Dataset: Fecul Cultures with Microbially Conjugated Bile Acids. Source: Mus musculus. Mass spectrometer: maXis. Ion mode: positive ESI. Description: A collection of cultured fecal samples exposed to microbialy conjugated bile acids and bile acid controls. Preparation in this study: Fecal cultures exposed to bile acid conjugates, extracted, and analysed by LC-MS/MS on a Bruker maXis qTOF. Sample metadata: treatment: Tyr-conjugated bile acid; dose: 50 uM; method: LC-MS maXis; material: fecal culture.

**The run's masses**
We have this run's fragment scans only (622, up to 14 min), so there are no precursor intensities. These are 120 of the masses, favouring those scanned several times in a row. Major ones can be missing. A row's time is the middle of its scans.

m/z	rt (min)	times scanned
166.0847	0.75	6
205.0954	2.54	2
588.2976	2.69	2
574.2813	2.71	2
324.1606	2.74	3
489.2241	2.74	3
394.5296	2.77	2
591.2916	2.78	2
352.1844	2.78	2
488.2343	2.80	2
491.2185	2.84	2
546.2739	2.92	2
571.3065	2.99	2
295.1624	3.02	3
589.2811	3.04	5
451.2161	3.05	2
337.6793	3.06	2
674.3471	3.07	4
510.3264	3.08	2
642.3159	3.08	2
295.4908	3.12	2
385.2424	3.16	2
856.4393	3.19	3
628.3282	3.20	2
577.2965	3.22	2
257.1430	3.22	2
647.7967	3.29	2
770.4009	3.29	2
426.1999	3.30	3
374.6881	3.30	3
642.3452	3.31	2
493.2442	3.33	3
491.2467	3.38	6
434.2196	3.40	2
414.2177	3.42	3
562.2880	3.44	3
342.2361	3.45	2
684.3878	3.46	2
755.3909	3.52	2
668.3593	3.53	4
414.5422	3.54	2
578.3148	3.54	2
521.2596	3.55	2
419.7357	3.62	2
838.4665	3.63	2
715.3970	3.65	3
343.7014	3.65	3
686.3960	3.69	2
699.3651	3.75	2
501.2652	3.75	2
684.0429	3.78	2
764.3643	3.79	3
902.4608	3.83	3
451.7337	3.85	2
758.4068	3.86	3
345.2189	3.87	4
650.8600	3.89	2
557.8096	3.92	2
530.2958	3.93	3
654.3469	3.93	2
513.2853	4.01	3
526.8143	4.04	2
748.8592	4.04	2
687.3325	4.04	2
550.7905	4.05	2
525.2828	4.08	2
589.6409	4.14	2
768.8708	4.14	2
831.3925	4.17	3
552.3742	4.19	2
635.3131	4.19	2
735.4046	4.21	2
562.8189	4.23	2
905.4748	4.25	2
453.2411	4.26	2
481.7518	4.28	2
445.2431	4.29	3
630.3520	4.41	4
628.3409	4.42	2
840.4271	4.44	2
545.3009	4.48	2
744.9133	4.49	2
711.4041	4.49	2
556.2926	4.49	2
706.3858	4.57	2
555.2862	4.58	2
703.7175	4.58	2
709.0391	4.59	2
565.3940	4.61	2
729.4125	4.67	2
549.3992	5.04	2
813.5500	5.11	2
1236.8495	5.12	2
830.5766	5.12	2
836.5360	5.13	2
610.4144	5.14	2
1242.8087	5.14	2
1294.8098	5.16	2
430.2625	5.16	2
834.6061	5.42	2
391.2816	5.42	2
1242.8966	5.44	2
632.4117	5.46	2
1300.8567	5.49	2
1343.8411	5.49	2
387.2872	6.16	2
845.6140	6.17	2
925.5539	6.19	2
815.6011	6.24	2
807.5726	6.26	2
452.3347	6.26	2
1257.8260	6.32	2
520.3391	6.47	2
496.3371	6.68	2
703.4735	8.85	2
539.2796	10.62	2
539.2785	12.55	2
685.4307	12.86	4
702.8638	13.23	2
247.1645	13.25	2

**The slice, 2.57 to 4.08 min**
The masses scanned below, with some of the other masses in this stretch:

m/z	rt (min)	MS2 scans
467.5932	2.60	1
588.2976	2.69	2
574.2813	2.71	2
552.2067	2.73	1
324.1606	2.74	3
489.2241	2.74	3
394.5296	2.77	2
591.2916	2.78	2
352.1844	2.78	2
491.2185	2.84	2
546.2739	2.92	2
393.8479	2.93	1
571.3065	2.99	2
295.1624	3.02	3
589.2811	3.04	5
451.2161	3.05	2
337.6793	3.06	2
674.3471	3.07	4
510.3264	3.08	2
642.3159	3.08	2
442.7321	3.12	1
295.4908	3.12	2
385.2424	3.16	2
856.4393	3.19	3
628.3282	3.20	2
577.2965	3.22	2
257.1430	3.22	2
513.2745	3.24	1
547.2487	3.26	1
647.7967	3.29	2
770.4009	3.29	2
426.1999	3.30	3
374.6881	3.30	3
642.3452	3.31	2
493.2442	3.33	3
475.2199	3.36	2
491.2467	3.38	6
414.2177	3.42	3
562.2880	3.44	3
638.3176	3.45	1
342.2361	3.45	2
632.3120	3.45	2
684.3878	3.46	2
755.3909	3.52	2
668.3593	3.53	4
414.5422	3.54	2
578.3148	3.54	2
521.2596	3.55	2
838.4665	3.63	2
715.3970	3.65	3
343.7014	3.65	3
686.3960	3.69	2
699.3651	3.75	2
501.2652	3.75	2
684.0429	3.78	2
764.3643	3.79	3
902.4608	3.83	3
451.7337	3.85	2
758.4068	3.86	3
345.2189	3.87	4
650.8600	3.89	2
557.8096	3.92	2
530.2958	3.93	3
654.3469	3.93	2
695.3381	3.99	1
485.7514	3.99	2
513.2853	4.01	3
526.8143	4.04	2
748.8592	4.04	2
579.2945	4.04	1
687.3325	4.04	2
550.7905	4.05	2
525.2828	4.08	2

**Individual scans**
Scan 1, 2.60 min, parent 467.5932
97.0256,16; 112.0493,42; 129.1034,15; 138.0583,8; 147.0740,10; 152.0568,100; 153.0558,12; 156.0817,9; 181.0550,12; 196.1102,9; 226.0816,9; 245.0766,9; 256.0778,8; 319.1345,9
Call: Small ions: 147.0740 C5H11N2O3+.

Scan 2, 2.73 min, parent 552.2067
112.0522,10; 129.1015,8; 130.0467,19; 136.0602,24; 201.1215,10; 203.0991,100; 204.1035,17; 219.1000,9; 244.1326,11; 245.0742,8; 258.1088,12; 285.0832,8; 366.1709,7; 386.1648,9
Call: Best ion formula, uncertain: C24H34N5O8S+. (p = 0.56).
Structure candidates for C24H33N5O8S [M+H]+, most likely first: 40% O=C(O)CN1CCN(CC(=O)O)CCN(CC(=O)O)C(Cc2ccc(N=C=S)cc2)CN(CC(=O)O)CC1; 60% other
Fragment ions: 219.1000 C13H15O3+; 201.1215 C9H17N2O3+; 129.1015 C6H13N2O+

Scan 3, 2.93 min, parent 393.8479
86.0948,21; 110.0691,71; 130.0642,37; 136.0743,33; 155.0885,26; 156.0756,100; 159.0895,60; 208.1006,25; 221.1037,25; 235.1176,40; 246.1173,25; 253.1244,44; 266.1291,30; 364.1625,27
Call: Small ions: 86.0948 C5H12N+.

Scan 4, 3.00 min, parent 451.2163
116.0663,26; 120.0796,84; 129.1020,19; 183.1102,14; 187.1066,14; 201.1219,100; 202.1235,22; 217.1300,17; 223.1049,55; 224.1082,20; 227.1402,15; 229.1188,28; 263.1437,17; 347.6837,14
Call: Ion C21H31N4O7+, likely [M+H]+ of C21H30N4O7; structure open. (p = 0.93). Class: Polypeptides.
Fragment ions: 263.1437 C19H19O+; 227.1402 C16H19O+; 223.1049 C11H15N2O3+; 201.1219 C9H17N2O3+; 187.1066 C8H15N2O3+; 183.1102 C9H15N2O2+; 129.1020 C6H13N2O+; 120.0796 C8H10N+

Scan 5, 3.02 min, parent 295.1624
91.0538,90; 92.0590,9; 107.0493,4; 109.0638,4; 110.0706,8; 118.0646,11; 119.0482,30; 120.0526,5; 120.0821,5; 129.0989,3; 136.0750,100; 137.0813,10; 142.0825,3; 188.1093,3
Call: [M+H]+ of C15H22N2O4: H-Tyr-Leu-OH, CC(C)CC(NC(=O)C(N)Cc1ccc(O)cc1)C(=O)O, or an isomer much like it. (p = 0.90). Class: Carboxylic acids and derivatives.
Structure candidates for C15H22N2O4 [M+H]+, most likely first: 38% H-Tyr-Leu-OH, CC(C)CC(NC(=O)C(N)Cc1ccc(O)cc1)C(=O)O; 9% H-Tyr-Ile-OH, CCC(C)C(NC(=O)C(N)Cc1ccc(O)cc1)C(=O)O; 53% other
Fragment ions: 136.0750 C8H10NO+; 119.0482 C8H7O+; 118.0646 C8H8N+; 107.0493 C7H7O+; 91.0538 C7H7+

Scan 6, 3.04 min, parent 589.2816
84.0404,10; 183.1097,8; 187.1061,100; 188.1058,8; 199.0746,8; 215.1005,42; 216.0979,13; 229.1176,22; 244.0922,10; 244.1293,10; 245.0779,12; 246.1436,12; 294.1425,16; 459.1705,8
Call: Ion C24H41N6O11+, likely [M+H]+ of C24H40N6O11; structure open. (p = 0.92).
Structure candidates for C24H40N6O11 [M+H]+, most likely first: 7% CC(C)CC(NC(=O)C(CC(N)=O)NC(=O)C(CCC(=O)O)NC(=O)C(NC(=O)C(N)CC(=O)O)C(C)C)C(=O)O (in silico); 4% CCC(C)C(NC(=O)C(CC(N)=O)NC(=O)C(CCC(=O)O)NC(=O)C(NC(=O)C(N)CC(=O)O)C(C)C)C(=O)O (in silico); 89% other
Fragment ions: 294.1425 C14H20N3O4+; 246.1436 C10H20N3O4+; 244.0922 C9H14N3O5+; 199.0746 C13H11O2+; 188.1058 C12H14NO+; 187.1061 C8H15N2O3+

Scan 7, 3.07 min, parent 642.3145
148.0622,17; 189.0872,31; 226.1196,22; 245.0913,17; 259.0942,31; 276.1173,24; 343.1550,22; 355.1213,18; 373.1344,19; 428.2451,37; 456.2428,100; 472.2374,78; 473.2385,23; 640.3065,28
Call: Formula candidates: C37H44N3O7+, score 0.11.

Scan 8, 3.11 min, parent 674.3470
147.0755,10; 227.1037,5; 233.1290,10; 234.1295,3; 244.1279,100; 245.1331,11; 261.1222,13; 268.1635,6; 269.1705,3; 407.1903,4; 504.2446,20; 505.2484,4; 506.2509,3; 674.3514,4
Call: Ion C32H48N7O9+, likely [M+H]+ of C32H47N7O9; structure open. (p = 0.96).
Structure candidates for C32H47N7O9 [M+H]+, most likely first: 51% CC(N)C(=O)NC(C(=O)N1CCCC1C(=O)NC(Cc1ccc(O)cc1)C(=O)N1CCCC1C(=O)NC(CCC(N)=O)C(=O)O)C(C)C; 49% other
Fragment ions: 674.3514 C32H48N7O9+ (precursor); 268.1635 C13H22N3O3+; 261.1222 C14H17N2O3+; 147.0755 C5H11N2O3+

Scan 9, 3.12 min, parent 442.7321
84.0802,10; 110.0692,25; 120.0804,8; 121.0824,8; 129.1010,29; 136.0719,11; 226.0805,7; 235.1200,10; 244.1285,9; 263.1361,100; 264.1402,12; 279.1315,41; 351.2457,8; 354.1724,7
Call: Small ions: 120.0804 C8H10N+, 84.0802 C5H10N+.

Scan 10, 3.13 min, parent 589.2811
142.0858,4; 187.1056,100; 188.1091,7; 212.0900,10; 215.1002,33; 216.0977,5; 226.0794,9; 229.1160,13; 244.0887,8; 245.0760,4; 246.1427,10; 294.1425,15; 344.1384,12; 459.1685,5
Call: Ion C24H41N6O11+, likely [M+H]+ of C24H40N6O11; structure open. (p = 0.97).
Structure candidates for C24H40N6O11 [M+H]+, most likely first: 7% CC(C)CC(NC(=O)C(CC(N)=O)NC(=O)C(CCC(=O)O)NC(=O)C(NC(=O)C(N)CC(=O)O)C(C)C)C(=O)O (in silico); 4% CCC(C)C(NC(=O)C(CC(N)=O)NC(=O)C(CCC(=O)O)NC(=O)C(NC(=O)C(N)CC(=O)O)C(C)C)C(=O)O (in silico); 89% other
Fragment ions: 344.1384 C9H22N5O9+; 294.1425 C14H20N3O4+; 246.1427 C10H20N3O4+; 226.0794 C9H12N3O4+; 187.1056 C8H15N2O3+; 142.0858 C7H12NO2+

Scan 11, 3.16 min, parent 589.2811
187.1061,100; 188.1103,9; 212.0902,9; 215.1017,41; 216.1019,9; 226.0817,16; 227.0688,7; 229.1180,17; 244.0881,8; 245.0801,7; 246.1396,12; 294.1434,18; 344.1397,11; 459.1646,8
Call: Ion C24H41N6O11+, likely [M+H]+ of C24H40N6O11; structure open. (p = 0.96).
Structure candidates for C24H40N6O11 [M+H]+, most likely first: 7% CC(C)CC(NC(=O)C(CC(N)=O)NC(=O)C(CCC(=O)O)NC(=O)C(NC(=O)C(N)CC(=O)O)C(C)C)C(=O)O (in silico); 4% CCC(C)C(NC(=O)C(CC(N)=O)NC(=O)C(CCC(=O)O)NC(=O)C(NC(=O)C(N)CC(=O)O)C(C)C)C(=O)O (in silico); 89% other
Fragment ions: 459.1646 C18H27N4O10+; 294.1434 C14H20N3O4+; 227.0688 C14H11O3+; 226.0817 C9H12N3O4+; 216.1019 C13H14NO2+; 187.1061 C8H15N2O3+

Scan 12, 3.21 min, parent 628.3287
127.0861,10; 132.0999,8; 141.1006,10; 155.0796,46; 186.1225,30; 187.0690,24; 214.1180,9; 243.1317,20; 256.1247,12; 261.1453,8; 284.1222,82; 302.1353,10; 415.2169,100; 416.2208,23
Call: Ion C27H46N7O10+, likely [M+H]+ of C27H45N7O10; structure open. (p = 0.97).
Structure candidates for C27H45N7O10 [M+H]+, most likely first: 8% CCC(C)C(NC(=O)C(CCC(=O)O)NC(=O)CNC(=O)C1CCCN1C(=O)C(NC(=O)C(N)CC(N)=O)C(C)C)C(=O)O (in silico); 3% CC(C)CC(NC(=O)C(CCC(=O)O)NC(=O)CNC(=O)C1CCCN1C(=O)C(NC(=O)C(N)CC(N)=O)C(C)C)C(=O)O (in silico); 89% other
Fragment ions: 214.1180 C9H16N3O3+; 187.0690 C7H11N2O4+; 186.1225 C8H16N3O2+; 155.0796 C7H11N2O2+; 141.1006 C7H13N2O+; 127.0861 C6H11N2O+

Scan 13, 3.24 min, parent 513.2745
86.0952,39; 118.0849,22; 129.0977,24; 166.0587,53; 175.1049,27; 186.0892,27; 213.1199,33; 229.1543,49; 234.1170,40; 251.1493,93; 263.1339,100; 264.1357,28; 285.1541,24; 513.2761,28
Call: Small ions: 118.0849 C5H12NO2+, 86.0952 C5H12N+.

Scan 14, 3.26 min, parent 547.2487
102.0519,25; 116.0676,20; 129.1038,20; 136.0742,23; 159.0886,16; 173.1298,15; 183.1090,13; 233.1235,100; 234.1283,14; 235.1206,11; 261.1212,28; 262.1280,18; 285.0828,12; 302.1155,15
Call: Best ion formula, uncertain: C25H35N6O8+. The call may need more than this one scan. (p = 0.57).
Fragment ions: 261.1212 C14H17N2O3+; 235.1206 C16H15N2+; 233.1235 C8H17N4O4+; 183.1090 C4H15N4O4+; 173.1298 C13H17+; 136.0742 C8H10NO+

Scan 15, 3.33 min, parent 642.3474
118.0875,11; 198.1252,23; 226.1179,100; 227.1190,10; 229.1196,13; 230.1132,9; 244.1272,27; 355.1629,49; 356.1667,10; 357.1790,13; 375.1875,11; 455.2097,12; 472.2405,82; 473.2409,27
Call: Ion C28H48N7O10+, likely [M+H]+ of C28H47N7O10; structure open. (p = 0.94).
Fragment ions: 226.1179 C10H16N3O3+; 198.1252 C14H16N+

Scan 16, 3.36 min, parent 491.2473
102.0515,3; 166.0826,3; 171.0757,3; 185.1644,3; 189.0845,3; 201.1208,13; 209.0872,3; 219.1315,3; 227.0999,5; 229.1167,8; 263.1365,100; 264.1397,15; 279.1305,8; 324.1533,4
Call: Ion C24H35N4O7+, likely [M+H]+ of C24H34N4O7; structure open. (p = 0.94).
Structure candidates for C24H34N4O7 [M+H]+, most likely first: 20% CCC(C)C(NC(=O)C(N)CC(=O)O)C(=O)N1CCCC1C(=O)NC(Cc1ccccc1)C(=O)O; 8% CC(C)C(NC(=O)C(N)CCC(=O)O)C(=O)N1CCCC1C(=O)NC(Cc1ccccc1)C(=O)O (in silico); 72% other
Fragment ions: 324.1533 C15H22N3O5+; 263.1365 C14H19N2O3+; 229.1167 C10H17N2O4+; 227.0999 C10H15N2O4+; 201.1208 C9H17N2O3+

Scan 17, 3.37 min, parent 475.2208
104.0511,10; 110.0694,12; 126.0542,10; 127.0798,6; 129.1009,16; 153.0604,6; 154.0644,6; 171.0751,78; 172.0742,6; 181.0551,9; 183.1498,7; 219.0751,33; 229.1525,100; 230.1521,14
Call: Ion C20H35N4O7S+, likely [M+H]+ of C20H34N4O7S; structure open. (p = 0.93).
Structure candidates for C20H34N4O7S [M+H]+, most likely first: 12% CCC(C)C(NC(=O)C1CCCN1C(=O)C(CCSC)NC(=O)C(N)CC(=O)O)C(=O)O (in silico); 4% CSCCC(NC(=O)C(N)CC(=O)O)C(=O)N1CCCC1C(=O)NC(CC(C)C)C(=O)O (in silico); 84% other
Fragment ions: 230.1521 C15H20NO+; 229.1525 C11H21N2O3+; 219.0751 C11H11N2O3+; 183.1498 C10H19N2O+; 172.0742 C11H10NO+; 171.0751 C7H11N2O3+; 129.1009 C6H13N2O+; 126.0542 C6H8NO2+; 110.0694 C5H8N3+; 104.0511 C4H10NS+

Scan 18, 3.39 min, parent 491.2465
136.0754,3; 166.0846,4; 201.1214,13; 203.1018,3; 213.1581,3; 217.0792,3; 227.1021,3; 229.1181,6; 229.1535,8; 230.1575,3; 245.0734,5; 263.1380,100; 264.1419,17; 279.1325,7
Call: Ion C24H35N4O7+, likely [M+H]+ of C24H34N4O7; structure open. (p = 0.94).
Structure candidates for C24H34N4O7 [M+H]+, most likely first: 20% CCC(C)C(NC(=O)C(N)CC(=O)O)C(=O)N1CCCC1C(=O)NC(Cc1ccccc1)C(=O)O; 8% CC(C)C(NC(=O)C(N)CCC(=O)O)C(=O)N1CCCC1C(=O)NC(Cc1ccccc1)C(=O)O (in silico); 72% other
Fragment ions: 279.1325 C14H19N2O4+; 263.1380 C14H19N2O3+; 245.0734 C9H13N2O6+; 229.1535 C11H21N2O3+; 229.1181 C10H17N2O4+; 201.1214 C9H17N2O3+; 166.0846 C9H12NO2+

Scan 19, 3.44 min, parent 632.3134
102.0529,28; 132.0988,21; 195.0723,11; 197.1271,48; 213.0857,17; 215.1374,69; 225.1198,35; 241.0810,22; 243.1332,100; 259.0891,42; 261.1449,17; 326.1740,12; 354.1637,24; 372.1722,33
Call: Ion C27H46N5O12+, likely [M+H]+ of C27H45N5O12; structure open. (p = 0.97).
Fragment ions: 354.1637 C16H24N3O6+; 326.1740 C20H24NO3+; 243.1332 C11H19N2O4+; 241.0810 C10H13N2O5+; 215.1374 C10H19N2O3+; 213.0857 C9H13N2O4+; 197.1271 C10H17N2O2+

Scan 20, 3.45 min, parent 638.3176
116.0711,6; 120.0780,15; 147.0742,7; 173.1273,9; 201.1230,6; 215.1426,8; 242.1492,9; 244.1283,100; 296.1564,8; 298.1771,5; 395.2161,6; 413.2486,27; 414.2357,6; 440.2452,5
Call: Small ions: 147.0742 C5H11N2O3+, 116.0711 C5H10NO2+.

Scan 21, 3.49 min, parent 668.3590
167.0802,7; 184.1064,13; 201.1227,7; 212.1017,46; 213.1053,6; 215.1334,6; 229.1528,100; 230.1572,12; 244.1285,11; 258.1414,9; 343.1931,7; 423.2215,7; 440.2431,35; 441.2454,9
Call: Ion C30H50N7O10+, likely [M+H]+ of C30H49N7O10; structure open. (p = 0.97).
Fragment ions: 229.1528 C11H21N2O3+; 212.1017 C9H14N3O3+; 201.1227 C9H17N2O3+; 184.1064 C8H14N3O2+; 167.0802 C8H11N2O2+

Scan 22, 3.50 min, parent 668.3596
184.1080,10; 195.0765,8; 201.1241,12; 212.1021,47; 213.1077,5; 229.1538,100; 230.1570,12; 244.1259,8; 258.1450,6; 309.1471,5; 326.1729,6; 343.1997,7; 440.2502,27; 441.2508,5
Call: Ion C30H50N7O10+, likely [M+H]+ of C30H49N7O10; structure open. (p = 0.98).
Fragment ions: 229.1538 C11H21N2O3+; 212.1021 C9H14N3O3+; 195.0765 C9H11N2O3+

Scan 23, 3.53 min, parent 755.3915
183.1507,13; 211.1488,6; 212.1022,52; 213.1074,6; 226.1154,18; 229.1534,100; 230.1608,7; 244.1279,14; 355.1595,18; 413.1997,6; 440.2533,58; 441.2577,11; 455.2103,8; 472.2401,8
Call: Ion C33H55N8O12+, likely [M+H]+ of C33H54N8O12; structure open. (p = 0.93).
Fragment ions: 229.1534 C11H21N2O3+; 212.1022 C9H14N3O3+

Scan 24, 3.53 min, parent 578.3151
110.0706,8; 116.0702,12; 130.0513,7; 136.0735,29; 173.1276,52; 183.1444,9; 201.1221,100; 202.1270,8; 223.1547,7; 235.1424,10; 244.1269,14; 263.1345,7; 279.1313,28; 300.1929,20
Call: Ion C28H44N5O8+, likely [M+H]+ of C28H43N5O8; structure open. (p = 0.94).
Fragment ions: 300.1929 C19H26NO2+; 279.1313 C14H19N2O4+; 244.1269 C10H18N3O4+; 235.1424 C13H19N2O2+; 201.1221 C9H17N2O3+; 173.1276 C8H17N2O2+; 116.0702 C5H10NO2+; 110.0706 C5H8N3+

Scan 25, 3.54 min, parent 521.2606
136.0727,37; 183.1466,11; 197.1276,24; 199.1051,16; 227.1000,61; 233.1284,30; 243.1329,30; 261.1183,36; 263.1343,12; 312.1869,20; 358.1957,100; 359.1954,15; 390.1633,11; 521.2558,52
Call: Ion C25H37N4O8+, likely [M+H]+ of C25H36N4O8; structure open. (p = 0.94).
Structure candidates for C25H36N4O8 [M+H]+, most likely first: 9% CCC(C)C(NC(=O)C(CCC(=O)O)NC(=O)C1CCCN1C(=O)C(N)Cc1ccc(O)cc1)C(=O)O (in silico); 8% CC(C)CC(NC(=O)C(CCC(=O)O)NC(=O)C1CCCN1C(=O)C(N)Cc1ccc(O)cc1)C(=O)O (in silico); 83% other
Fragment ions: 521.2558 C25H37N4O8+ (precursor); 359.1954 C20H27N2O4+; 261.1183 C9H17N4O5+; 243.1329 C11H19N2O4+; 227.1000 C10H15N2O4+; 199.1051 C9H15N2O3+; 197.1276 C10H17N2O2+; 183.1466 C10H19N2O+

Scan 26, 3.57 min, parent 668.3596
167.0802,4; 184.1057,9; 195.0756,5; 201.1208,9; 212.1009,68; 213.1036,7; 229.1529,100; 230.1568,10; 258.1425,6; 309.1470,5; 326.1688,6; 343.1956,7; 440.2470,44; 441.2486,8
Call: Ion C30H50N7O10+, likely [M+H]+ of C30H49N7O10; structure open. (p = 1.00).
Fragment ions: 229.1529 C11H21N2O3+; 212.1009 C9H14N3O3+; 201.1208 C9H17N2O3+; 195.0756 C9H11N2O3+; 184.1057 C8H14N3O2+; 167.0802 C8H11N2O2+

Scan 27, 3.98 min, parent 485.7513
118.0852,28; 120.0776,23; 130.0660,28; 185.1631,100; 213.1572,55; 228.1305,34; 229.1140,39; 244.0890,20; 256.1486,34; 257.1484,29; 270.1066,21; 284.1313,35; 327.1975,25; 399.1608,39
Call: Small ions: 118.0852 C5H12NO2+.

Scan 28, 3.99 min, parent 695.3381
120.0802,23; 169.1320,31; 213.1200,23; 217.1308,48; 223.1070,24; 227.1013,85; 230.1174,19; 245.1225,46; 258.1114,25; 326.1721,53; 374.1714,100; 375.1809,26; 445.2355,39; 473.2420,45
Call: Ion C35H47N6O9+, likely [M+H]+ of C35H46N6O9; structure open. A better scan would help confirm this. (p = 0.87).
Structure candidates for C35H46N6O9 [M+H]+, most likely first: 18% CC(C)C(NC(=O)C(CCC(=O)O)NC(=O)C1CCCN1C(=O)C(N)Cc1ccccc1)C(=O)NC(Cc1ccccc1)C(=O)NCC(=O)O (in silico); 82% other
Fragment ions: 258.1114 C15H16NO3+; 245.1225 C9H17N4O4+; 230.1174 C14H16NO2+; 223.1070 C11H15N2O3+; 217.1308 C13H17N2O+; 169.1320 C9H17N2O+; 120.0802 C8H10N+

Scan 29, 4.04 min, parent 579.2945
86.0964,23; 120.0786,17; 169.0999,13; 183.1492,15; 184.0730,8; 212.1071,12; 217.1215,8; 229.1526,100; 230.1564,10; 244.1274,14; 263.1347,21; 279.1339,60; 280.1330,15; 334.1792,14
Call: Small ions: 86.0964 C5H12N+.

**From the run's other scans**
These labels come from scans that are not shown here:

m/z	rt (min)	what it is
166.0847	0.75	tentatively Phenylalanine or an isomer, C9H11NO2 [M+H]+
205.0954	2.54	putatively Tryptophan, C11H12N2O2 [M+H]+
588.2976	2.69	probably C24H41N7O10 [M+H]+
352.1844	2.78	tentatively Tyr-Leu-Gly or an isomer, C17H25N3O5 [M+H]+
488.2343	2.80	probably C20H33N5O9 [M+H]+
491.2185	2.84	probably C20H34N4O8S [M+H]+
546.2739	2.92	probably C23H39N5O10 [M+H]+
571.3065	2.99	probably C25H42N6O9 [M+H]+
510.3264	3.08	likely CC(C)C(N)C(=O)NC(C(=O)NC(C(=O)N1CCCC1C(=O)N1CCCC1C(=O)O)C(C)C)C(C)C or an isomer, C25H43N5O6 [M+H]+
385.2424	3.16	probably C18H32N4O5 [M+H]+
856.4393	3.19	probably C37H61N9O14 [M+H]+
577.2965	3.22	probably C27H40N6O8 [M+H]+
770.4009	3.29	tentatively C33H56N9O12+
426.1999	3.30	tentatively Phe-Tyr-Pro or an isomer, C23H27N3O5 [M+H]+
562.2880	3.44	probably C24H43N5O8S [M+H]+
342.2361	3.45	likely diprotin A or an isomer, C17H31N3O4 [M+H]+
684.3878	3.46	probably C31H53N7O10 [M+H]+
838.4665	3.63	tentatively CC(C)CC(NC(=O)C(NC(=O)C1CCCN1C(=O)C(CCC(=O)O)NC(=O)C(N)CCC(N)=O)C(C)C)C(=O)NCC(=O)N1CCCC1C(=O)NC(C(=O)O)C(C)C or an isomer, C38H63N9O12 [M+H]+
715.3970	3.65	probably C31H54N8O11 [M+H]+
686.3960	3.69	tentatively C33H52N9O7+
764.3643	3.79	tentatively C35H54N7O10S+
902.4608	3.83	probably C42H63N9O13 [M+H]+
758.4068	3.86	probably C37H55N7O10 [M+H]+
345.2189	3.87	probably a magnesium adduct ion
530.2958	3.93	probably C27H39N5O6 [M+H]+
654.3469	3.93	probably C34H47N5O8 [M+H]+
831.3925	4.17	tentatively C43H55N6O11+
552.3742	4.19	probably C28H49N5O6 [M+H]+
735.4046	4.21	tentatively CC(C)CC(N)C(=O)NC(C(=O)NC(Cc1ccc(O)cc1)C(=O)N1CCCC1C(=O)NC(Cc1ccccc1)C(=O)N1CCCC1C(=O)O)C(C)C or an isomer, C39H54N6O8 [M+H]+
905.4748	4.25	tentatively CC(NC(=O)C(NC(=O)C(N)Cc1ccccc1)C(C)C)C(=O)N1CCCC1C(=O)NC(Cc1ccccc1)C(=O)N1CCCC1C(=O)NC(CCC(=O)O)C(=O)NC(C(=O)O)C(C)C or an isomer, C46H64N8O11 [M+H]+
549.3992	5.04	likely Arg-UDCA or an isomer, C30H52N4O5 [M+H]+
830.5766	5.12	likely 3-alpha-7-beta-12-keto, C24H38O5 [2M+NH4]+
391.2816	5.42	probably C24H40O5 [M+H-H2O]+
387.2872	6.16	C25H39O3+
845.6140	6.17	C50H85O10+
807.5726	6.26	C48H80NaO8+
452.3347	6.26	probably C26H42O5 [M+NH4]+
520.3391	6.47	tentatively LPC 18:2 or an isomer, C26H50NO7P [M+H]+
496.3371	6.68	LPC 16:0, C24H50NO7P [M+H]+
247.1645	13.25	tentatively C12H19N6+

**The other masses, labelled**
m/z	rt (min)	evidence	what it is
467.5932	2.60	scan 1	unknown
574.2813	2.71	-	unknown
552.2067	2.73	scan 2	tentatively C24H34N5O8S+
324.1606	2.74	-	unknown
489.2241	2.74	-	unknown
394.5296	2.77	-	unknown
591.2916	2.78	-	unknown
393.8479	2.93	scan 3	unknown
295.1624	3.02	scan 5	H-Tyr-Leu-OH or an isomer, C15H22N2O4 [M+H]+
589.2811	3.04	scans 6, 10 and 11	probably C24H40N6O11 [M+H]+
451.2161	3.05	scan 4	probably C21H30N4O7 [M+H]+
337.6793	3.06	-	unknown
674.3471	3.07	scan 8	probably C32H47N7O9 [M+H]+
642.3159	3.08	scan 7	unknown
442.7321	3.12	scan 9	unknown
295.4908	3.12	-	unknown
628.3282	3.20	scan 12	probably C27H45N7O10 [M+H]+
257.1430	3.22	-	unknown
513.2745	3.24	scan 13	unknown
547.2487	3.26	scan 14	tentatively C25H35N6O8+
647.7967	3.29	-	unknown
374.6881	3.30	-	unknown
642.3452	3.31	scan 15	probably C28H47N7O10 [M+H]+
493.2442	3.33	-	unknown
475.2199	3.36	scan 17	probably C20H34N4O7S [M+H]+
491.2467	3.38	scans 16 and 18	probably C24H34N4O7 [M+H]+
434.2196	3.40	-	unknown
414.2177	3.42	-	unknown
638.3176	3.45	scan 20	unknown
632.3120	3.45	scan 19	probably C27H45N5O12 [M+H]+
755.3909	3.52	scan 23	probably C33H54N8O12 [M+H]+
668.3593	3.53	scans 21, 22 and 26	probably C30H49N7O10 [M+H]+
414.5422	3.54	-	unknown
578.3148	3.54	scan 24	probably C28H43N5O8 [M+H]+
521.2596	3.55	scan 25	probably C25H36N4O8 [M+H]+
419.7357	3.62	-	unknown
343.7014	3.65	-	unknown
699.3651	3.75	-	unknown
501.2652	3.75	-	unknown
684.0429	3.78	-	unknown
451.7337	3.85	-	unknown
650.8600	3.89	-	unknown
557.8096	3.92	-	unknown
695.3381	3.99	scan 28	probably C35H46N6O9 [M+H]+
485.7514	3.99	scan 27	unknown
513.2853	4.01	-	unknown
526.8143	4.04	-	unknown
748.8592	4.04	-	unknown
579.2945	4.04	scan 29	unknown
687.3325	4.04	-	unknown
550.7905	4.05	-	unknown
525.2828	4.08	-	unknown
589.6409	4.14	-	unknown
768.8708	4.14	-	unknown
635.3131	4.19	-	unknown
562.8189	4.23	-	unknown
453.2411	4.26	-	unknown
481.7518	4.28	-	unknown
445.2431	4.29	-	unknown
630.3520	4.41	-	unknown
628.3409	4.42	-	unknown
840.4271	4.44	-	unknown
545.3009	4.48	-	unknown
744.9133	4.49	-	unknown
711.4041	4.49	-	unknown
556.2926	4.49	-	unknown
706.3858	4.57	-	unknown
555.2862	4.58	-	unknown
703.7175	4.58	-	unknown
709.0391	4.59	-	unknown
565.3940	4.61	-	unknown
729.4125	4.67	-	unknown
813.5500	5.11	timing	probably [2M+H]+ of the molecule that gives 830.5766 (likely 3-alpha-7-beta-12-keto)
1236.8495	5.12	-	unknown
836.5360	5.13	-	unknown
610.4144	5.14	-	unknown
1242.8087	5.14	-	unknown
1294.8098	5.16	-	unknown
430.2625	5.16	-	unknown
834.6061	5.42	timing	probably [2M+NH4]+ of the molecule that gives 391.2816 (C24H40O5)
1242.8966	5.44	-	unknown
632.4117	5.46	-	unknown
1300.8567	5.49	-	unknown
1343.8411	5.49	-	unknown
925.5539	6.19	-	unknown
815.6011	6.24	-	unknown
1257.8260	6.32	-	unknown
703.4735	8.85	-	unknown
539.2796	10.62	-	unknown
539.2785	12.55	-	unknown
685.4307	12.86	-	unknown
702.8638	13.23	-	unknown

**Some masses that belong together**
- At 5.12 min, 2 masses probably come from one molecule, likely 3-alpha-7-beta-12-keto (C24H38O5): 830.5766 [2M+NH4]+ and 813.5500 [2M+H]+.
- At 5.42 min, 2 masses probably come from one molecule, C24H40O5: 391.2816 [M+H-H2O]+ and 834.6061 [2M+NH4]+.